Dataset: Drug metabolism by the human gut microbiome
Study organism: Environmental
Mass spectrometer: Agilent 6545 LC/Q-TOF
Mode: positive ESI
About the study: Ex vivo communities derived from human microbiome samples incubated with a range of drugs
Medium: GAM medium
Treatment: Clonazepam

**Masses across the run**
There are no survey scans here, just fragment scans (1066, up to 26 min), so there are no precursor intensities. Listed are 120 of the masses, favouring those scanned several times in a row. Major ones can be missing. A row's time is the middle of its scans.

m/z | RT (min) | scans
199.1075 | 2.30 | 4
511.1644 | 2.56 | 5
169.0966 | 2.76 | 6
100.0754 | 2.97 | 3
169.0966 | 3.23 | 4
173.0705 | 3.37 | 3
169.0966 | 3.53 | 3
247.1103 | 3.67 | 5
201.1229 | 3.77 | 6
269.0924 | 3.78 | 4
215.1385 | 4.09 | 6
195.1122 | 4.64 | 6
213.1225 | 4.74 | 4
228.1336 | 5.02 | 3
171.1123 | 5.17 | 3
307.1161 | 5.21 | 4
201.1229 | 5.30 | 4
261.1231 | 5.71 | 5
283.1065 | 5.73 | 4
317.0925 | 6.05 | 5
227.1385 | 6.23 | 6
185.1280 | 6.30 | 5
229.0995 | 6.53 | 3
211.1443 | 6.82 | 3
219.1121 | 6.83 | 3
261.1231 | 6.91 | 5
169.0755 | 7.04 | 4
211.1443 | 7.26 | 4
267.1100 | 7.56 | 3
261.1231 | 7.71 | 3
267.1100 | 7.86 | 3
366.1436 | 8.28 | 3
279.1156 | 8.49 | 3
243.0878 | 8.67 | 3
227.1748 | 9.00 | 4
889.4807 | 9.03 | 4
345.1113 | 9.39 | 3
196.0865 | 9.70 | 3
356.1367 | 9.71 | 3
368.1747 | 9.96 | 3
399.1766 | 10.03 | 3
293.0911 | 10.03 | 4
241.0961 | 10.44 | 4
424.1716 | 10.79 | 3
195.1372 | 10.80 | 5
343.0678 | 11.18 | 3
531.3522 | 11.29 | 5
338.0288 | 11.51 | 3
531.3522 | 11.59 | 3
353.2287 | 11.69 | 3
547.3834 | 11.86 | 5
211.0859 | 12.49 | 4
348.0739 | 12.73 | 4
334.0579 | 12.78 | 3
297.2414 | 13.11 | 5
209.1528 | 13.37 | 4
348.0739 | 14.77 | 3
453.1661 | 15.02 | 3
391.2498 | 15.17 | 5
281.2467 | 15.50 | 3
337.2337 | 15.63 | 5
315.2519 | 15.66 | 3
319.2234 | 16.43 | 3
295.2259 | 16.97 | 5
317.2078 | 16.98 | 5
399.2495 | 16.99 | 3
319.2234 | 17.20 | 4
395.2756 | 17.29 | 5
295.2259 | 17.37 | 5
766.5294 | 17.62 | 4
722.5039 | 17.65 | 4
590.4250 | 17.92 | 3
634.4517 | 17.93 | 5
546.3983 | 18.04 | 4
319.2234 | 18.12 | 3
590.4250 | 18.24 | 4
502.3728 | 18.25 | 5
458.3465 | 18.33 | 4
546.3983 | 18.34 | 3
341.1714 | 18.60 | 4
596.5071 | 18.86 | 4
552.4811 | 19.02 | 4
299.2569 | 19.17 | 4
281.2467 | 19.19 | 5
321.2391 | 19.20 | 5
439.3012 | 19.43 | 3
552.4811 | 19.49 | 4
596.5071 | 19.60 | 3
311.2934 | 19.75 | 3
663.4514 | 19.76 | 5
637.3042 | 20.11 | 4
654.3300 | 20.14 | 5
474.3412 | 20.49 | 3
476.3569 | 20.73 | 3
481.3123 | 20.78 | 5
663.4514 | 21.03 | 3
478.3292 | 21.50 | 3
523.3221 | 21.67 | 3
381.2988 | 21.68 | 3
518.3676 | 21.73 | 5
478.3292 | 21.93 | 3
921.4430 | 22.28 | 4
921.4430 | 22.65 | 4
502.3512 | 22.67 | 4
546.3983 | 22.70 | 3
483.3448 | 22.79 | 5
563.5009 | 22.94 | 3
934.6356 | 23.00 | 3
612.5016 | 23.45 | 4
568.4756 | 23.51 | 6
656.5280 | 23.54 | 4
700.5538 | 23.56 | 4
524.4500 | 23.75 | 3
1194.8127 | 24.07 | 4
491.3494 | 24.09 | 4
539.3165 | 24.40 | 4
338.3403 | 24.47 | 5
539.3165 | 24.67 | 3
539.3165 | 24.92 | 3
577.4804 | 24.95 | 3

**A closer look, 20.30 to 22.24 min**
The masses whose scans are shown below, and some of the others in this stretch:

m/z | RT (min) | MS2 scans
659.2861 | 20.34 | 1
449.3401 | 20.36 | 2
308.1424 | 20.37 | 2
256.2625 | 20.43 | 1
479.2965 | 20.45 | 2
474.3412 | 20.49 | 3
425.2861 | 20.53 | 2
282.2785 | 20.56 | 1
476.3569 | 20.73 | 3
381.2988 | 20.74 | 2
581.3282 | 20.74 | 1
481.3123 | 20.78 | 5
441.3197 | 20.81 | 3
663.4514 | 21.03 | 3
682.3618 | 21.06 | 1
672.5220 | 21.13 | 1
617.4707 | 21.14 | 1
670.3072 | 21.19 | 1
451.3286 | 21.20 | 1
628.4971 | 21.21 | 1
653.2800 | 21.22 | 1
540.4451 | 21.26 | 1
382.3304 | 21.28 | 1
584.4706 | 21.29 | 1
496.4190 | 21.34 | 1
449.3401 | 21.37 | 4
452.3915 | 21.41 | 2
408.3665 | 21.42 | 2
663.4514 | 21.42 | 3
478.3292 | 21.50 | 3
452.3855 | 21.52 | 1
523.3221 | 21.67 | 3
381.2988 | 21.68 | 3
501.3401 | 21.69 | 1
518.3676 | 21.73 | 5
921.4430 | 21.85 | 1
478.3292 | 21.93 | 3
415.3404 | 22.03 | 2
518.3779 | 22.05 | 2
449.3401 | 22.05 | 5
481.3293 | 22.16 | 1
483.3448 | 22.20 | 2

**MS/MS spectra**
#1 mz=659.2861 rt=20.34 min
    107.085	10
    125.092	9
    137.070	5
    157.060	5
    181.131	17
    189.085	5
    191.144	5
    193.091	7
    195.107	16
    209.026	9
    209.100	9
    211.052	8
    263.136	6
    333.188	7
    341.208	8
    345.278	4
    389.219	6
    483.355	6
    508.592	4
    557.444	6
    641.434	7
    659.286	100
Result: Ion formula probably C33H50NaO8P2+. Another ion of the same compound would help confirm this. Estimated probability 0.83.
Peaks: m/z 107.085 C8H11+; m/z 125.092 C6H14NaO+; m/z 191.144 C13H19O+; m/z 263.136 C10H25NaO4P+; m/z 659.286 C33H50NaO8P2+ (precursor)

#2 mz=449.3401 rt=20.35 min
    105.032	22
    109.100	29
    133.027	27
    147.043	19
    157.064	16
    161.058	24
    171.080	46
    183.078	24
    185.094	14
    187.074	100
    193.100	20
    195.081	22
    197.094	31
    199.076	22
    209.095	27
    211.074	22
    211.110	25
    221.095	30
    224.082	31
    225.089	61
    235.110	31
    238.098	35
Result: Likely formula C31H44O2 ([M+H]+, ion C31H45O2+). Estimated probability 0.76.
Peaks: m/z 105.032 C7H5O+; m/z 109.100 C8H13+; m/z 133.027 C8H5O2+; m/z 147.043 C9H7O2+; m/z 157.064 C11H9O+; m/z 161.058 C10H9O2+; m/z 171.080 C12H11O+; m/z 185.094 C13H13O+; m/z 187.074 C12H11O2+; m/z 193.100 C15H13+; m/z 195.081 C14H11O+; m/z 197.094 C14H13O+; m/z 199.076 C13H11O2+; m/z 209.095 C15H13O+; m/z 211.074 C14H11O2+; m/z 211.110 C15H15O+; m/z 221.095 C16H13O+; m/z 225.089 C15H13O2+; m/z 235.110 C17H15O+
Possible structures (probability): Phytonadione epoxide, (E,2S,3R)-, CC(=CCC12OC1(C)C(=O)c1ccccc1C2=O)CCCC(C)CCCC(C)CCCC(C)C as [M+H-H2O]+ (9%); CC(C=CCC(C)CCCC(C)CCCC(C)C)=CC=C1C(=O)c2ccccc2C(=O)C1C as [M+H]+ (in silico) (6%); C#CC(C)(CCCC(C)CCCC(C)CCCC(C)C)C1=C(C)C(=O)c2ccccc2C1=O as [M+H]+ (3%); not listed (82%)

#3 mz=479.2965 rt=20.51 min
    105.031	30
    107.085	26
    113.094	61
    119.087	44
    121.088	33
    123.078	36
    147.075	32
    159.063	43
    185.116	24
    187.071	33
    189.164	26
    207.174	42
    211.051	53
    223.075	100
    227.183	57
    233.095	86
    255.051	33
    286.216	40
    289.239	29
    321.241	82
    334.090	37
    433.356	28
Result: Ion formula C25H44NaO7+; adduct and structure open. Another ion of the same compound would help confirm this.

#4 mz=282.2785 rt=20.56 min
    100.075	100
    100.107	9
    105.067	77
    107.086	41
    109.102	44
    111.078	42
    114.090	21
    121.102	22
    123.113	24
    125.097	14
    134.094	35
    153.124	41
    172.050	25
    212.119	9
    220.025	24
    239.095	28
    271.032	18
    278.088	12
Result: Ion formula probably C18H36NO+. A better scan would help confirm this. Some main peaks are unassigned, so the spectrum may be mixed.

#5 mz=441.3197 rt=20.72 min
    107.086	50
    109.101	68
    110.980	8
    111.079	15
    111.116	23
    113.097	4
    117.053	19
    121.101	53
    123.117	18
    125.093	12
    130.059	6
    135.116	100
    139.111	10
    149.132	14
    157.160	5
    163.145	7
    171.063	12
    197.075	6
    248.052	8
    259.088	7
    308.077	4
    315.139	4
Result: Ion formula probably C25H45O6+. Estimated probability 0.83.
Peaks: m/z 107.086 C8H11+; m/z 109.101 C8H13+; m/z 111.079 C7H11O+; m/z 111.116 C8H15+; m/z 113.097 C7H13O+; m/z 117.053 C5H9O3+; m/z 121.101 C9H13+; m/z 123.117 C9H15+; m/z 135.116 C10H15+; m/z 139.111 C9H15O+; m/z 149.132 C11H17+; m/z 171.063 C8H11O4+

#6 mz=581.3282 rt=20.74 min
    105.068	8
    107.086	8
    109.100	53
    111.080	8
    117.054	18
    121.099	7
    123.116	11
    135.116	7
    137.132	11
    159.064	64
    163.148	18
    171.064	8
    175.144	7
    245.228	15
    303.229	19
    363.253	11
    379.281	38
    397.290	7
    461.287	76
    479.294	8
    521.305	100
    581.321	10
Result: Ion formula probably C29H50NaO10+. Another ion of the same compound would help confirm this. Estimated probability 0.66.
Peaks: m/z 107.086 C8H11+; m/z 109.100 C8H13+; m/z 111.080 C7H11O+; m/z 117.054 C5H9O3+; m/z 123.116 C9H15+; m/z 135.116 C10H15+; m/z 137.132 C10H17+; m/z 159.064 C7H11O4+; m/z 163.148 C12H19+; m/z 171.064 C8H11O4+; m/z 363.253 C22H35O4+; m/z 479.294 C25H44NaO7+ loss of C4H6O3; m/z 521.305 C27H46NaO8+ loss of C2H4O2; m/z 581.321 C29H50NaO10+ (precursor)

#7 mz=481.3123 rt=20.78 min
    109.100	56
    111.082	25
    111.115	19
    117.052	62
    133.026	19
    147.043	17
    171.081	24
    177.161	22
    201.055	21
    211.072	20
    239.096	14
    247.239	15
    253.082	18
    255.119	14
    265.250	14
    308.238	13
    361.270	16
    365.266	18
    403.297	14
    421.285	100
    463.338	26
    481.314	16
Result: Ion formula C25H46NaO7+; adduct and structure open. Another ion of the same compound would help confirm this.

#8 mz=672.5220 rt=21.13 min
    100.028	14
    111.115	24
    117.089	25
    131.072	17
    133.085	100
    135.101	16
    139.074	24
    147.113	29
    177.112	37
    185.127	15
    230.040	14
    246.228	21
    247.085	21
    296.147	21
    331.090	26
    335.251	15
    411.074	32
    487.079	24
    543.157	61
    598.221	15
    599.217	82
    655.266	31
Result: Ion formula probably C34H74NO11+. The call may need more than this one scan.

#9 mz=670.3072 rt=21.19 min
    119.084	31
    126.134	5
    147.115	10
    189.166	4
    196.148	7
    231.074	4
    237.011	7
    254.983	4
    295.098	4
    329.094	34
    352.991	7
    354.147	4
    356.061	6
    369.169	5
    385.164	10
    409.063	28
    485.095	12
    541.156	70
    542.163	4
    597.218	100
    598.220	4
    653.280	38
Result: Mass differences fit NH3 to 653.280. Tentative formulas, best first: C32H48NO14+, score 0.44.

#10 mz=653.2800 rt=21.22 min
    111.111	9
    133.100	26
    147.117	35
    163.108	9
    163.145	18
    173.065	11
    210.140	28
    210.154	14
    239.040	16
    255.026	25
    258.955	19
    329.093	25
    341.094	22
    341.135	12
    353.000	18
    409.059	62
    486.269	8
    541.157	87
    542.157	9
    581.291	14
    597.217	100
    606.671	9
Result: Mass differences fit C4H8 to 597.217. Fragments with one fitting formula: 147.117 C11H15+. Tentative formulas, best first: C32H45O14+, score 0.34.

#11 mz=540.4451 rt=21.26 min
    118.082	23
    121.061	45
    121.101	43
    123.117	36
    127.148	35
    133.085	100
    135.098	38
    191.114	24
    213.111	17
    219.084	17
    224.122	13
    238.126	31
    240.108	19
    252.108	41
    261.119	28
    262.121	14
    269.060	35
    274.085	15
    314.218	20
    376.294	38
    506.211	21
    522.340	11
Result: Fragments with one fitting formula: 127.148 C9H19+, 123.117 C9H15+, 121.101 C9H13+.

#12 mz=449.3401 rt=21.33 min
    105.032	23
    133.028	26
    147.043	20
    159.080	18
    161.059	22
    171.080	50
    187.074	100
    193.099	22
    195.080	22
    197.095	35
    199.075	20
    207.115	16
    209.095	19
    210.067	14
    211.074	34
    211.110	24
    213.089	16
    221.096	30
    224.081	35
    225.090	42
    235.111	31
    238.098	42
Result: Likely formula C31H44O2 ([M+H]+, ion C31H45O2+). Estimated probability 0.76. Class: Prenol lipids.
Peaks: m/z 105.032 C7H5O+; m/z 133.028 C8H5O2+; m/z 147.043 C9H7O2+; m/z 159.080 C11H11O+; m/z 161.059 C10H9O2+; m/z 171.080 C12H11O+; m/z 187.074 C12H11O2+; m/z 193.099 C15H13+; m/z 195.080 C14H11O+; m/z 197.095 C14H13O+; m/z 199.075 C13H11O2+; m/z 207.115 C16H15+; m/z 209.095 C15H13O+; m/z 211.074 C14H11O2+; m/z 211.110 C15H15O+; m/z 213.089 C14H13O2+; m/z 221.096 C16H13O+; m/z 225.090 C15H13O2+; m/z 235.111 C17H15O+
Possible structures (probability): Phytonadione epoxide, (E,2S,3R)-, CC(=CCC12OC1(C)C(=O)c1ccccc1C2=O)CCCC(C)CCCC(C)CCCC(C)C as [M+H-H2O]+ (9%); CC(C=CCC(C)CCCC(C)CCCC(C)C)=CC=C1C(=O)c2ccccc2C(=O)C1C as [M+H]+ (in silico) (6%); C#CC(C)(CCCC(C)CCCC(C)CCCC(C)C)C1=C(C)C(=O)c2ccccc2C1=O as [M+H]+ (3%); not listed (82%)

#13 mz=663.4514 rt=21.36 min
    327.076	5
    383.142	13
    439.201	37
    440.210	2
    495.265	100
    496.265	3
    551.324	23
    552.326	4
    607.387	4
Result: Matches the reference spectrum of Tris(2,4-di-tert-butylphenyl)phosphate. Formula C42H63O4P, ion [M+H]+, structure CC(C)(C)c1ccc(OP(=O)(Oc2ccc(C(C)(C)C)cc2C(C)(C)C)Oc2ccc(C(C)(C)C)cc2C(C)(C)C)c(C(C)(C)C)c1.
Peaks: m/z 383.142 C22H24O4P+; m/z 439.201 C26H32O4P+; m/z 495.265 C30H40O4P+ loss of C12H24; m/z 551.324 C34H48O4P+ loss of C8H16; m/z 607.387 C38H56O4P+ loss of C4H8

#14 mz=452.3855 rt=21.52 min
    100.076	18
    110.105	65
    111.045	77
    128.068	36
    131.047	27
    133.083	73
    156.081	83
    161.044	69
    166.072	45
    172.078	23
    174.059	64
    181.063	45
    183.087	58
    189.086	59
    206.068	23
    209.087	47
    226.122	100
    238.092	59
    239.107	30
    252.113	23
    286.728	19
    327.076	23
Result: Fragments with one fitting formula: 156.081 C11H10N+, 111.045 C6H7O2+.

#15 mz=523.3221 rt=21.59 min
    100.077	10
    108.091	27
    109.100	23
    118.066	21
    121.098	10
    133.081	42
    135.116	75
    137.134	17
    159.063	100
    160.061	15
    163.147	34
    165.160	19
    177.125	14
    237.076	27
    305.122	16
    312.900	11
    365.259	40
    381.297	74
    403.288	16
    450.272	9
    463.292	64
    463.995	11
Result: Ion formula probably C27H48NaO8+. A better scan would help confirm this. Estimated probability 0.67.
Peaks: m/z 135.116 C10H15+; m/z 159.063 C5H12NaO4+; m/z 163.147 C12H19+; m/z 177.125 C10H18NaO+; m/z 237.076 C12H13O5+; m/z 305.122 C13H21O8+
Possible structures for C27H48O8 [M+Na]+ (probability): 2,3-diacetyloxypropyl 12-acetyloxyoctadecanoate, CCCCCCC(CCCCCCCCCCC(=O)OCC(COC(C)=O)OC(C)=O)OC(C)=O (13%); 2,3-diacetyloxypropyl 3-acetyloxyoctadecanoate, CCCCCCCCCCCCCCCC(CC(=O)OCC(COC(C)=O)OC(C)=O)OC(C)=O (12%); 2,3-diacetyloxypropyl 9-acetyloxyoctadecanoate, CCCCCCCCCC(CCCCCCCC(=O)OCC(COC(C)=O)OC(C)=O)OC(C)=O (3%); not listed (72%)

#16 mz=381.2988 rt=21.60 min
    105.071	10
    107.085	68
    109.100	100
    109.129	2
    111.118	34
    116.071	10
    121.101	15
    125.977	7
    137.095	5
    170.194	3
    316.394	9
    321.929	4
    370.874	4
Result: Ion formula C23H41O4+; adduct and structure open. Estimated probability 1.00.
Peaks: m/z 107.085 C8H11+; m/z 109.100 C8H13+; m/z 111.118 C8H15+; m/z 121.101 C9H13+; m/z 137.095 C9H13O+

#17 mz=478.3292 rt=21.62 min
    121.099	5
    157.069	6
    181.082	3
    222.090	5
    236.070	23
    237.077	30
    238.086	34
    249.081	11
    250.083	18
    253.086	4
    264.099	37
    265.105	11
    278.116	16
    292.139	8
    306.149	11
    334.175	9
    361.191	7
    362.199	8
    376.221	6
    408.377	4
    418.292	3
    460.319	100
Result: Likely formula C31H43NO3 ([M+H]+, ion C31H44NO3+). Estimated probability 0.81.
Peaks: m/z 222.090 C15H12NO+; m/z 236.070 C15H10NO2+; m/z 238.086 C15H12NO2+; m/z 253.086 C16H13O3+; m/z 264.099 C17H14NO2+; m/z 278.116 C18H16NO2+; m/z 306.149 C20H20NO2+ loss of C11H24O; m/z 460.319 C31H42NO2+ loss of H2O

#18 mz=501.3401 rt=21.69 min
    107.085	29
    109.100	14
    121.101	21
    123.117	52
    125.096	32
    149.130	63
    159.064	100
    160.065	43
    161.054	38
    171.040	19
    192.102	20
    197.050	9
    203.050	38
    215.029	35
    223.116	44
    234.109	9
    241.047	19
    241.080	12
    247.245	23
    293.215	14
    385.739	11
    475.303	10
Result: Ion formula probably C27H49O8+.

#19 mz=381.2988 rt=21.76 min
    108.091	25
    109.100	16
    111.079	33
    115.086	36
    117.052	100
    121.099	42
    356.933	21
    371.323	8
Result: Ion formula probably C23H41O4+. A better scan would help confirm this. Some main peaks are unassigned, so the spectrum may be mixed.

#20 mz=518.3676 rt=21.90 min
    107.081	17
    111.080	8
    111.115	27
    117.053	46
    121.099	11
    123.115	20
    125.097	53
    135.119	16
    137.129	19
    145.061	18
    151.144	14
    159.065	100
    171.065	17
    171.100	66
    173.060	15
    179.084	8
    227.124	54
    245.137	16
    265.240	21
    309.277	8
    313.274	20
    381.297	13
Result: Ion formula probably C27H52NO8+. Estimated probability 0.58.
Peaks: m/z 111.080 C7H11O+; m/z 111.115 C8H15+; m/z 117.053 C5H9O3+; m/z 123.115 C9H15+; m/z 125.097 C8H13O+; m/z 159.065 C7H11O4+; m/z 171.065 C8H11O4+; m/z 171.100 C9H15O3+; m/z 173.060 C11H9O2+; m/z 179.084 C14H11+; m/z 245.137 C12H21O5+; m/z 309.277 C20H37O2+; m/z 313.274 C19H37O3+; m/z 381.297 C23H41O4+ loss of C4H11NO4

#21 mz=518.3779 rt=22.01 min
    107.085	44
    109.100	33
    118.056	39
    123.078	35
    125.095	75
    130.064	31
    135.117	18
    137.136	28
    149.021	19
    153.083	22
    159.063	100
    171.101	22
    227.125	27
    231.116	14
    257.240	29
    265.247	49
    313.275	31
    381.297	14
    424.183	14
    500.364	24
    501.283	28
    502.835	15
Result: Mass differences fit H2O to 500.364. Fragments with one fitting formula: 135.117 C10H15+, 107.085 C8H11+.

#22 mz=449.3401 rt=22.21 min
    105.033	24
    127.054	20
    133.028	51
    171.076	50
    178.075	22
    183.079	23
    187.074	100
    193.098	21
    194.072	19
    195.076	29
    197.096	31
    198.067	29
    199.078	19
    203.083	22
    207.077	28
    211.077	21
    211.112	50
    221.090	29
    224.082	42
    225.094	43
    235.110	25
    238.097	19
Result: Ion formula C31H45O2+; adduct and structure open. Estimated probability 0.96. Class: Prenol lipids.
Peaks: m/z 105.033 C7H5O+; m/z 127.054 C10H7+; m/z 133.028 C8H5O2+; m/z 183.079 C13H11O+; m/z 187.074 C12H11O2+; m/z 197.096 C14H13O+; m/z 203.083 C16H11+; m/z 211.112 C15H15O+; m/z 235.110 C17H15O+
Possible structures (probability): Phytonadione epoxide, (E,2S,3R)-, CC(=CCC12OC1(C)C(=O)c1ccccc1C2=O)CCCC(C)CCCC(C)CCCC(C)C as [M+H-H2O]+ (9%); CC(C=CCC(C)CCCC(C)CCCC(C)C)=CC=C1C(=O)c2ccccc2C(=O)C1C as [M+H]+ (in silico) (6%); C#CC(C)(CCCC(C)CCCC(C)CCCC(C)C)C1=C(C)C(=O)c2ccccc2C1=O as [M+H]+ (3%); not listed (82%)

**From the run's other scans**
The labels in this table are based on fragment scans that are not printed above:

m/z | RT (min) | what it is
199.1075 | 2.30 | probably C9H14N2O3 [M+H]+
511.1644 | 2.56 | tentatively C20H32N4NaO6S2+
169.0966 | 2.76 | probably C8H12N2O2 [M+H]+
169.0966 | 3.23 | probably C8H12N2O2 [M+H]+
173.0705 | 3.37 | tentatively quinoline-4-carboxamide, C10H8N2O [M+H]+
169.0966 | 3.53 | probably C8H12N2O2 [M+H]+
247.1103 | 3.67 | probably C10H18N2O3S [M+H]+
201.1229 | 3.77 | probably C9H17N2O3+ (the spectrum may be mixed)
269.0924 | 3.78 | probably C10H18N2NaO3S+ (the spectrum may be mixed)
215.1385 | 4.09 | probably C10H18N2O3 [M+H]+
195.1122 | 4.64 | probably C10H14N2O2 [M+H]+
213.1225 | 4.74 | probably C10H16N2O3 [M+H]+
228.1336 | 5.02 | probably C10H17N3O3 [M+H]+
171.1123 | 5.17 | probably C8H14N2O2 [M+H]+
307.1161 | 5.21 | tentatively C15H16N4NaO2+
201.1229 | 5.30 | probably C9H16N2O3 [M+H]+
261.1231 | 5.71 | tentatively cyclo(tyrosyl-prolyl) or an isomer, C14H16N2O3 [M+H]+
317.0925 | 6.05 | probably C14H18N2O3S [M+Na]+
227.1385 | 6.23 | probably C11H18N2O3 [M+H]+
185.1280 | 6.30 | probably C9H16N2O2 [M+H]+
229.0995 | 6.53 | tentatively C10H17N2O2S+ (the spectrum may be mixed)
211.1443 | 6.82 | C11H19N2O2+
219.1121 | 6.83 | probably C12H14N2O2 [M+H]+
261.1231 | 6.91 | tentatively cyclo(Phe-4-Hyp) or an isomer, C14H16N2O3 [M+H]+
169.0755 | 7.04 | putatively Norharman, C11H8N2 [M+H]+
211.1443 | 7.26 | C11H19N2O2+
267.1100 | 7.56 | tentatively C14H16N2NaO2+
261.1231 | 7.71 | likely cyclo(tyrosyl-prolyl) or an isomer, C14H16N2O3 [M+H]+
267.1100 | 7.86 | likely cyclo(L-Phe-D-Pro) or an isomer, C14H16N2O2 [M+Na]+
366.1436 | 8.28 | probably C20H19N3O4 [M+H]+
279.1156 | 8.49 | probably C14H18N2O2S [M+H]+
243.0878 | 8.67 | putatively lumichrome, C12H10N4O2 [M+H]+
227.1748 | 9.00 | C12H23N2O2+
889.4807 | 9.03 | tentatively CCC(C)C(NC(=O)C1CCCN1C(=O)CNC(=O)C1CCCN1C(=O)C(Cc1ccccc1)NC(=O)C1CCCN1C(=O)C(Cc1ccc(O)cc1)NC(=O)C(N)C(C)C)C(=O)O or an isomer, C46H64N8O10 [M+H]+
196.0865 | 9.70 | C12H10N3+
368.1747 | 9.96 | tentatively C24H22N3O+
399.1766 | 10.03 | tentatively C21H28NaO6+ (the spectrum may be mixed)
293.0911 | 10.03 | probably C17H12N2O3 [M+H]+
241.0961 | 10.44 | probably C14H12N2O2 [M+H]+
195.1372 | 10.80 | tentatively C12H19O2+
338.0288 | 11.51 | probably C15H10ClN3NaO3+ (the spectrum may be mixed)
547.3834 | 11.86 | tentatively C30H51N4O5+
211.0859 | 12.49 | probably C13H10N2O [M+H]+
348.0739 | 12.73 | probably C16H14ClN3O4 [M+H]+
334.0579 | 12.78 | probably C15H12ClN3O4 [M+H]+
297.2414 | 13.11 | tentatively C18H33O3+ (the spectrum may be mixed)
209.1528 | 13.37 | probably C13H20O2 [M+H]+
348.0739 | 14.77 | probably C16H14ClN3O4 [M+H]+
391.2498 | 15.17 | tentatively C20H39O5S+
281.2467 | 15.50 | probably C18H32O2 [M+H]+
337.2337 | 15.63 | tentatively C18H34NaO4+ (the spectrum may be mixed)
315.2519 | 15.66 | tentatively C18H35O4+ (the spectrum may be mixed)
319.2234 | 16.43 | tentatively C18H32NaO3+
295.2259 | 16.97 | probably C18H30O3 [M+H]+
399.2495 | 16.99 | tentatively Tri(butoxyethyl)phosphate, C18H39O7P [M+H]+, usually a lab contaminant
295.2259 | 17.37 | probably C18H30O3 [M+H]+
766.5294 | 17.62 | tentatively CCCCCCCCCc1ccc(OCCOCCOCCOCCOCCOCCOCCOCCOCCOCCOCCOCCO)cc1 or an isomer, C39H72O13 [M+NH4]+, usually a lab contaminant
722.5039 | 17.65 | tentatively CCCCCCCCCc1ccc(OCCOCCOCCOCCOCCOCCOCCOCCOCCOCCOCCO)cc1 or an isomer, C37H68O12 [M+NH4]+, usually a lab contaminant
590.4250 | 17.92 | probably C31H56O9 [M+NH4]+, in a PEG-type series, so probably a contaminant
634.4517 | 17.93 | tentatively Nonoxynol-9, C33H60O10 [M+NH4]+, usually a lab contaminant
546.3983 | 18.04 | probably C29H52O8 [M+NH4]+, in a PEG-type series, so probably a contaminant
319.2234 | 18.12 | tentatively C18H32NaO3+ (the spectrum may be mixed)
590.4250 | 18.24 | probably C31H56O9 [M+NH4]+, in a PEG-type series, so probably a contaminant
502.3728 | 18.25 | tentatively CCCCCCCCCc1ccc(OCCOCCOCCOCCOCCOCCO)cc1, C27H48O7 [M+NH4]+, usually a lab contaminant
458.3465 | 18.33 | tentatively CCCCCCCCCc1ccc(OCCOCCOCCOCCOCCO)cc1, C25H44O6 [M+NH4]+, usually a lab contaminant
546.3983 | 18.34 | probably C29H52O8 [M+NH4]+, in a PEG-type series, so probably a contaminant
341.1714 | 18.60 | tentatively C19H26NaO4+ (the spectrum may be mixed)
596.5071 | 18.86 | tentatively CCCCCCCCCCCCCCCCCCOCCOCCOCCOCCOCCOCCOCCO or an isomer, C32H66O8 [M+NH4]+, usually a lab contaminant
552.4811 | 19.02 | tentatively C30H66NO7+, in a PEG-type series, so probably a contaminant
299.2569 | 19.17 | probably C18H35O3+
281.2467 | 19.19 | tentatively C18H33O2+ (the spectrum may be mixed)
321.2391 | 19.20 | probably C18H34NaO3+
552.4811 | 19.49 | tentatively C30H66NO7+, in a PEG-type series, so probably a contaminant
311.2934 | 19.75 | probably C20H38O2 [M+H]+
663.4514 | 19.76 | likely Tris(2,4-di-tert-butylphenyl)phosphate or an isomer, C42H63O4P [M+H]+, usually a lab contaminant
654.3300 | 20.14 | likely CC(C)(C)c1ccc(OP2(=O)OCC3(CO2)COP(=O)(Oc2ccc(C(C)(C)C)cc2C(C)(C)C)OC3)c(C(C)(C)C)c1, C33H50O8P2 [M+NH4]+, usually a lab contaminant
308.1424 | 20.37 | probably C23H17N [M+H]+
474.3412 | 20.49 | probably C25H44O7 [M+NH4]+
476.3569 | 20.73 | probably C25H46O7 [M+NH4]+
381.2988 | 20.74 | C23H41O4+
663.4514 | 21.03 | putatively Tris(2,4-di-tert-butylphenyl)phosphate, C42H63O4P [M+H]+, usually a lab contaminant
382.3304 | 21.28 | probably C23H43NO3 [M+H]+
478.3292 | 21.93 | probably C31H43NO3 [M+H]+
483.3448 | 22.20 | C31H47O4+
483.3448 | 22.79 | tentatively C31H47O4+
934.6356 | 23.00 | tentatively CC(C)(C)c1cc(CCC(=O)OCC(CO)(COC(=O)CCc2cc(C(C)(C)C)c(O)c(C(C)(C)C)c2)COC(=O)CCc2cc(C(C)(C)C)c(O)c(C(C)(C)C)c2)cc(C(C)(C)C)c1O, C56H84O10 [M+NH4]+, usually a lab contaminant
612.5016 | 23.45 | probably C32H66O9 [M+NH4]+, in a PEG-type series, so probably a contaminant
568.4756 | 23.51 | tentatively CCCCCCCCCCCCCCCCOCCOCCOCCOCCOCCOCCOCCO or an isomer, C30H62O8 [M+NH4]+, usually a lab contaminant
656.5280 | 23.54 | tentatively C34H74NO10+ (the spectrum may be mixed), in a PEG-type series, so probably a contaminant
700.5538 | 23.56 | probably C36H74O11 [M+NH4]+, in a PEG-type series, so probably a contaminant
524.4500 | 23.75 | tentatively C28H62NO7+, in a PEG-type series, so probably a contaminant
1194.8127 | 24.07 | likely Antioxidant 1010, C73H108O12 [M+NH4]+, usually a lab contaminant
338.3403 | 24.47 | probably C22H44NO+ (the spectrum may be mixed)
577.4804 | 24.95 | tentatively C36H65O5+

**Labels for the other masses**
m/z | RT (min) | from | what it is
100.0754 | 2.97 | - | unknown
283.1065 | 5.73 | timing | probably [M+Na]+ of the molecule that gives 261.1231 (tentatively cyclo(tyrosyl-prolyl) or an isomer)
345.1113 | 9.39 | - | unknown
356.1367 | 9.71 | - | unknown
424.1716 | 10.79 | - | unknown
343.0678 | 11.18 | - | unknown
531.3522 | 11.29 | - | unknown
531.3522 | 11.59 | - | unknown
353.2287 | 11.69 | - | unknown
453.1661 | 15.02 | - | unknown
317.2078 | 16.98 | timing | probably [M+Na]+ of the molecule that gives 295.2259 (C18H30O3)
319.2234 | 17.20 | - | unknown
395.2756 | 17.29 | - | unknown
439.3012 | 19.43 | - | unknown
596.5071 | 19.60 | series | likely an ethoxylated polymer, one of a series with steps of C2H4O
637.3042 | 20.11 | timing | probably [M+H]+ of the molecule that gives 654.3300 (C33H50O8P2), usually a lab contaminant
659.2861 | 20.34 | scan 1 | tentatively C33H50NaO8P2+
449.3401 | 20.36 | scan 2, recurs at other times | probably C31H44O2 [M+H]+ (perhaps background, or a peak's tail)
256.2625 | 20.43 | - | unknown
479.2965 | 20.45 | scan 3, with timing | probably [M+Na]+ of the molecule that gives 474.3412 (C25H44O7)
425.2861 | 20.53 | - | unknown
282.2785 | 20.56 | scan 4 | tentatively C18H36NO+ (the spectrum may be mixed)
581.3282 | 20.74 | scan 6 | tentatively C29H50NaO10+
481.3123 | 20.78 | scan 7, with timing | probably [M+Na]+ of the molecule that gives 476.3569 (C25H46O7)
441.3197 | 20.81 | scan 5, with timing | probably [M+H-H2O]+ of the molecule that gives 476.3569 (C25H46O7)
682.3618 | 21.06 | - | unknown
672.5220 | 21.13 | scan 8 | tentatively C34H74NO11+, in a PEG-type series, so probably a contaminant
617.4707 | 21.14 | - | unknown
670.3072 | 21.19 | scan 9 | unknown
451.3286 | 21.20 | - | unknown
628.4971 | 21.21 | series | likely an ethoxylated polymer, one of a series with steps of C2H4O
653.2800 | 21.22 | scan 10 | unknown
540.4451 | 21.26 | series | likely an ethoxylated polymer, one of a series with steps of C2H4O
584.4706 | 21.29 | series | likely an ethoxylated polymer, one of a series with steps of C2H4O
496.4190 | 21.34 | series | likely an ethoxylated polymer, one of a series with steps of C2H4O
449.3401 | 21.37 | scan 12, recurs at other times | probably C31H44O2 [M+H]+ (perhaps background, or a peak's tail)
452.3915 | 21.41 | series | likely an ethoxylated polymer, one of a series with steps of C2H4O
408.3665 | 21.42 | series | likely an ethoxylated polymer, one of a series with steps of C2H4O
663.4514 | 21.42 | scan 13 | putatively Tris(2,4-di-tert-butylphenyl)phosphate, C42H63O4P [M+H]+, usually a lab contaminant
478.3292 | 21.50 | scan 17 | probably C31H43NO3 [M+H]+
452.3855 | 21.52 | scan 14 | unknown
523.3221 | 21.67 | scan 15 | tentatively C27H48NaO8+
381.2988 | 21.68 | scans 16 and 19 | C23H41O4+
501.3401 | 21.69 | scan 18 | tentatively C27H49O8+
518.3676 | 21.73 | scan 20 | tentatively C27H52NO8+
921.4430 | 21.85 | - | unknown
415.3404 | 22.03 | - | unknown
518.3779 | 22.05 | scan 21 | unknown
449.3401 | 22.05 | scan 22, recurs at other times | C31H45O2+ (perhaps background, or a peak's tail)
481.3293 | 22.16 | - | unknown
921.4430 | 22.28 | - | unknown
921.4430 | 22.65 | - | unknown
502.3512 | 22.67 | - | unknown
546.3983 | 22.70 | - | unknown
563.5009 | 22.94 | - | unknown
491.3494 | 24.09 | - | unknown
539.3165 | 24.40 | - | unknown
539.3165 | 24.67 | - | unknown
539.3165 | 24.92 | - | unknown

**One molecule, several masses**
- At 5.71 min, 2 masses probably come from one molecule, tentatively cyclo(tyrosyl-prolyl) or an isomer (C14H16N2O3): 261.1231 [M+H]+ and 283.1065 [M+Na]+.
- At 16.97 min, 2 masses probably come from one molecule, C18H30O3: 295.2259 [M+H]+ and 317.2078 [M+Na]+.
- At 20.14 min, 2 masses probably come from one molecule, likely CC(C)(C)c1ccc(OP2(=O)OCC3(CO2)COP(=O)(Oc2ccc(C(C)(C)C)cc2C(C)(C)C)OC3)c(C(C)(C)C)c1 (C33H50O8P2), usually a lab contaminant: 654.3300 [M+NH4]+ and 637.3042 [M+H]+.
- At 20.49 min, 2 masses probably come from one molecule, C25H44O7: 474.3412 [M+NH4]+ and 479.2965 [M+Na]+.
- At 20.73 min, 3 masses probably come from one molecule, C25H46O7: 476.3569 [M+NH4]+, 481.3123 [M+Na]+ and 441.3197 [M+H-H2O]+.